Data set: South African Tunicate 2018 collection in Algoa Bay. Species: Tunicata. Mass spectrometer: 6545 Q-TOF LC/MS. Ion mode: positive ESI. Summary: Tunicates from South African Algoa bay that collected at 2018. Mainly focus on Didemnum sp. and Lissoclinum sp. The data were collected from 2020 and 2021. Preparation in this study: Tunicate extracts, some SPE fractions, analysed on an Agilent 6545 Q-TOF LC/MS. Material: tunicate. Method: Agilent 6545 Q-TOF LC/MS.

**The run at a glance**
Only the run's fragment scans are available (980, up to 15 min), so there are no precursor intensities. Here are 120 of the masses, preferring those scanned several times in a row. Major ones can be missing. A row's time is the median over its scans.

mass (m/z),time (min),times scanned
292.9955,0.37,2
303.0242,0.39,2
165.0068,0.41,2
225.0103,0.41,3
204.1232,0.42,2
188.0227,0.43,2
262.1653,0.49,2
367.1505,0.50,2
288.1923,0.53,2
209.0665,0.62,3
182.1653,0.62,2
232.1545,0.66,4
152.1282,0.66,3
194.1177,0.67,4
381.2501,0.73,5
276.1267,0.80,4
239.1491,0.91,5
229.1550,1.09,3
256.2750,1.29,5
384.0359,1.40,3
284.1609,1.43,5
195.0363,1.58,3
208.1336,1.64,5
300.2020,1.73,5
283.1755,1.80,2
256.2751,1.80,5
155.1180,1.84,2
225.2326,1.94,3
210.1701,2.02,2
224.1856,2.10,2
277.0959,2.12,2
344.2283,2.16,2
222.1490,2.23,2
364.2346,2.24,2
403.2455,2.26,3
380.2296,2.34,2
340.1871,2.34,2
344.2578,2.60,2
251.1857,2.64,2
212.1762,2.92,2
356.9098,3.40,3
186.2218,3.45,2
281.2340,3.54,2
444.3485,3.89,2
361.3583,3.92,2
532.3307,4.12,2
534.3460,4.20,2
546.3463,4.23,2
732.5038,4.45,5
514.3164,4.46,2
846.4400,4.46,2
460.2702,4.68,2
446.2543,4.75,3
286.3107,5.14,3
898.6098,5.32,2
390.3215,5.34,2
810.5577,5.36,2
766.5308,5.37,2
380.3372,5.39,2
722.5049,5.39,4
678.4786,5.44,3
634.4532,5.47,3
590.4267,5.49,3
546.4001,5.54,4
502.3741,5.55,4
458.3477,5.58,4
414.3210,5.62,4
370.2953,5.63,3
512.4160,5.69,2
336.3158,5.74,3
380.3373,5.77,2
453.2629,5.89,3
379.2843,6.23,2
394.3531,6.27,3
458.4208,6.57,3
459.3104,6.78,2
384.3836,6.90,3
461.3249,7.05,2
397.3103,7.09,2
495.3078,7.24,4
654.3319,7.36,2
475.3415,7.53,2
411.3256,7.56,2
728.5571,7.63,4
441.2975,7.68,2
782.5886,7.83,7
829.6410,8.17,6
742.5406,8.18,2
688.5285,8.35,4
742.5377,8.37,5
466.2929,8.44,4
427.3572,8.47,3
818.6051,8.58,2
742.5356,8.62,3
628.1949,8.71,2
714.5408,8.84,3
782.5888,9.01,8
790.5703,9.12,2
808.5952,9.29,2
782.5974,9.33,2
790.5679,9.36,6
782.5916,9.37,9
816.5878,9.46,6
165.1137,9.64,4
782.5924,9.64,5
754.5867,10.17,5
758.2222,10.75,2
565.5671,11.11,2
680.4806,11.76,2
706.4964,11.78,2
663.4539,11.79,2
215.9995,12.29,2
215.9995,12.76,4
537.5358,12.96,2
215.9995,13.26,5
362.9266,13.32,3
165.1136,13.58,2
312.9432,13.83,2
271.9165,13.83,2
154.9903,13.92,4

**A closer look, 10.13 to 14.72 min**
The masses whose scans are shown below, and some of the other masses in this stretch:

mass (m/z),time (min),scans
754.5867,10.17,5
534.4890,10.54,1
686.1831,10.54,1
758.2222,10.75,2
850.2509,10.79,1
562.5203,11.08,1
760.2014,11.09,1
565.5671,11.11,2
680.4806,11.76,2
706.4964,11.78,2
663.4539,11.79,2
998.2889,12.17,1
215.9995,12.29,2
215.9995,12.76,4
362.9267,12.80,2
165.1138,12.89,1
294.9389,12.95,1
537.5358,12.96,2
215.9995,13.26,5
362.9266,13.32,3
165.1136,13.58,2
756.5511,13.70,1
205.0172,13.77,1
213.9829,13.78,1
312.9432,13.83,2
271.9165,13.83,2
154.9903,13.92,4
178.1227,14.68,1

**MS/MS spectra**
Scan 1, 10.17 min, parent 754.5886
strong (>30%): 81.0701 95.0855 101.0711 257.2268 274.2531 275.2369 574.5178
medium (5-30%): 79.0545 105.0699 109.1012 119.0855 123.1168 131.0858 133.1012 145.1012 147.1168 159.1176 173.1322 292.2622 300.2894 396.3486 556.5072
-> Probably HexCer 37:3;O3, C43H79NO9, as [M+H]+.
Assigned peaks: 79.0545 = C6H7+; 81.0701 = C6H9+; 95.0855 = C7H11+; 105.0699 = C8H9+; 109.1012 = C8H13+; 119.0855 = C9H11+; 123.1168 = C9H15+; 131.0858 = C10H11+; 133.1012 = C10H13+; 145.1012 = C11H13+; 147.1168 = C11H15+; 159.1176 = C12H15+; 173.1322 = C13H17+; 257.2268 = C19H29+; 274.2531 = C19H32N+; 275.2369 = C19H31O+; 292.2622 = C19H34NO+; 300.2894 = C18H38NO2+; 396.3486 = C24H46NO3+; 556.5072 = C37H66NO2+; 574.5178 = C37H68NO3+

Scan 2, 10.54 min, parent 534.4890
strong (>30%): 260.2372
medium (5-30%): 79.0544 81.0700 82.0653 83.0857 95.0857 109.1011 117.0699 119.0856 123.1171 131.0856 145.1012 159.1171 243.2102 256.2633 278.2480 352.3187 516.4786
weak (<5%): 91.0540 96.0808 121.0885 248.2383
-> A weak lead: Cer 34:3;O2, C34H63NO3, [M+H]+.
Assigned peaks: 79.0544 = C6H7+; 81.0700 = C6H9+; 82.0653 = C5H8N+; 83.0857 = C6H11+; 91.0540 = C7H7+; 95.0857 = C7H11+; 96.0808 = C6H10N+; 109.1011 = C8H13+; 117.0699 = C9H9+; 119.0856 = C9H11+; 123.1171 = C9H15+; 131.0856 = C10H11+; 145.1012 = C11H13+; 159.1171 = C12H15+; 243.2102 = C18H27+; 248.2383 = C17H30N+; 256.2633 = C16H34NO+; 260.2372 = C18H30N+; 278.2480 = C18H32NO+; 516.4786 = C34H62NO2+ (loss of H2O)

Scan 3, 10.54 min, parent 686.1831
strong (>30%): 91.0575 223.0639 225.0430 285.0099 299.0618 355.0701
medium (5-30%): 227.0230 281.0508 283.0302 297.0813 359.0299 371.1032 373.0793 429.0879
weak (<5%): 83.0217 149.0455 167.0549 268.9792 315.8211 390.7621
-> Reads as siloxane background ion.

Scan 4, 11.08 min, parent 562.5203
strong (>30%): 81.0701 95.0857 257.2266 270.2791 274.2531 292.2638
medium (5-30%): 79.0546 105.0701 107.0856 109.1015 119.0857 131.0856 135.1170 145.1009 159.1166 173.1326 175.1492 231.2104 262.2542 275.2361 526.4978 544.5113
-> [M+H]+ of Cer 36:3;O2, C36H67NO3.
Assigned peaks: 79.0546 = C6H7+; 81.0701 = C6H9+; 95.0857 = C7H11+; 105.0701 = C8H9+; 107.0856 = C8H11+; 109.1015 = C8H13+; 119.0857 = C9H11+; 131.0856 = C10H11+; 135.1170 = C10H15+; 145.1009 = C11H13+; 159.1166 = C12H15+; 173.1326 = C13H17+; 175.1492 = C13H19+; 231.2104 = C17H27+; 257.2266 = C19H29+; 262.2542 = C18H32N+; 270.2791 = C17H36NO+; 274.2531 = C19H32N+; 275.2361 = C19H31O+; 292.2638 = C19H34NO+; 526.4978 = C36H64NO+ (loss of 2 H2O); 544.5113 = C36H66NO2+ (loss of H2O)

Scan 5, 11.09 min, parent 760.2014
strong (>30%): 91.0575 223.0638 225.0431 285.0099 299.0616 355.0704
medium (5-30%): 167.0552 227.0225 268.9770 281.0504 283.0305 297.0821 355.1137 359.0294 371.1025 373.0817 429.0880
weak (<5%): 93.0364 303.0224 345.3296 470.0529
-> Reads as siloxane background ion.

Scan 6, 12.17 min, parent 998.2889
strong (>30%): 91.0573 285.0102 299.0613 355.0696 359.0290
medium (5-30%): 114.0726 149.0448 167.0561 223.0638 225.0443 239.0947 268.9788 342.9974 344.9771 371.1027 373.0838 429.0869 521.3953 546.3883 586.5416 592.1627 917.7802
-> Reads as siloxane background ion.

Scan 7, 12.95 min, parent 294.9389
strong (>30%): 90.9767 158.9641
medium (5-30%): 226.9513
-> Reads as salt cluster ion.

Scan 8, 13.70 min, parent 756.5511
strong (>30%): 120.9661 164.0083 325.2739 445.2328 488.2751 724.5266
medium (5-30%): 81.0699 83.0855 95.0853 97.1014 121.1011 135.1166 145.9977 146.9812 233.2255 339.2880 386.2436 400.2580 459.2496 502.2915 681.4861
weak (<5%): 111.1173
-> Ion formula probably C40H80NNaO8P+.
Assigned peaks: 81.0699 = C6H9+; 83.0855 = C6H11+; 95.0853 = C7H11+; 97.1014 = C7H13+; 111.1173 = C8H15+; 121.1011 = C9H13+; 135.1166 = C10H15+; 145.9977 = C2H6NNaO3P+; 146.9812 = C2H5NaO4P+; 164.0083 = C2H8NNaO4P+; 325.2739 = C20H37O3+; 400.2580 = C19H40NNaO4P+; 445.2328 = C20H39NaO7P+; 459.2496 = C21H41NaO7P+; 488.2751 = C22H44NNaO7P+; 502.2915 = C23H46NNaO7P+; 724.5266 = C39H76NNaO7P+ (loss of CH4O)

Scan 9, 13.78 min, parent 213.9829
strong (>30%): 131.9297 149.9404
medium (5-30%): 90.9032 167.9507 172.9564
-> Reads as inorganic or metal-containing ion.

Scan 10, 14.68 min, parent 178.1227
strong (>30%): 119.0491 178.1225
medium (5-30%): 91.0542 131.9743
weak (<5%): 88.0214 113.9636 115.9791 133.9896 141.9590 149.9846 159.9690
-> Ion formula C11H16NO+; adduct and structure open.
Assigned peaks: 91.0542 = C7H7+ (loss of C4H9NO); 119.0491 = C8H7O+ (loss of C3H9N); 178.1225 = C11H16NO+ (precursor)
Possible structures for C11H16NO [M]+ (probability): [(E)-2-(4-hydroxyphenyl)ethenyl]-trimethylazanium, C[N+](C)(C)C=Cc1ccc(O)cc1 12%; trimethyl(phenacyl)azanium, C[N+](C)(C)CC(=O)c1ccccc1 10%; trimethyl-(4-methylbenzoyl)azanium, Cc1ccc(C(=O)[N+](C)(C)C)cc1 6%; (2-formylphenyl)methyl-trimethylazanium, C[N+](C)(C)Cc1ccccc1C=O 5%; none of these 67%

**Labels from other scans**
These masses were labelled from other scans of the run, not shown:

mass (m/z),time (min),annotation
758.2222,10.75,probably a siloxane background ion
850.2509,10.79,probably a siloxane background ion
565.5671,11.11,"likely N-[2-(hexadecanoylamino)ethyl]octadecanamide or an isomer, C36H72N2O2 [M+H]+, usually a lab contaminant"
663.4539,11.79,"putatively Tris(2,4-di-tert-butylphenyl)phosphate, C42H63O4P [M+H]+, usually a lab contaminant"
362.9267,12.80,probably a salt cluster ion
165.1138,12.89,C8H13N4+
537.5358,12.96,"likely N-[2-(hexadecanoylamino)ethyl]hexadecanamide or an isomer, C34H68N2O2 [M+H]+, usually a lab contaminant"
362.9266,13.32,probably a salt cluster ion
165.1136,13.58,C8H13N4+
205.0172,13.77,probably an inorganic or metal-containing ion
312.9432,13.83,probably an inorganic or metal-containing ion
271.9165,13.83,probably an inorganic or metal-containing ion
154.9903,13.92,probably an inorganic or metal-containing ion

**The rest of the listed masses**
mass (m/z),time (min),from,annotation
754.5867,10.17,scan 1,"likely HexCer 37:3;O3, C43H79NO9 [M+H]+"
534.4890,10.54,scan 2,"tentatively Cer 34:3;O2, C34H63NO3 [M+H]+"
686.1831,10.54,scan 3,probably a siloxane background ion
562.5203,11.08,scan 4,"Cer 36:3;O2, C36H67NO3 [M+H]+"
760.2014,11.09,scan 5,probably a siloxane background ion
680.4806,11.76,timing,"probably [M+NH4]+ of the molecule that gives 663.4539 (putatively Tris(2,4-di-tert-butylphenyl)phosphate), usually a lab contaminant"
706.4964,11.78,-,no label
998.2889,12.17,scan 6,probably a siloxane background ion
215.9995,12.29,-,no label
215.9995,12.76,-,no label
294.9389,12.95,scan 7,probably a salt cluster ion
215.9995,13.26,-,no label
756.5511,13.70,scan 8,tentatively C40H80NNaO8P+
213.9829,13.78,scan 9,probably an inorganic or metal-containing ion
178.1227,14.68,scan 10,C11H16NO+

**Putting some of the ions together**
- At 11.79 min, 2 masses probably come from one molecule, putatively Tris(2,4-di-tert-butylphenyl)phosphate (C42H63O4P), usually a lab contaminant: 663.4539 [M+H]+ and 680.4806 [M+NH4]+.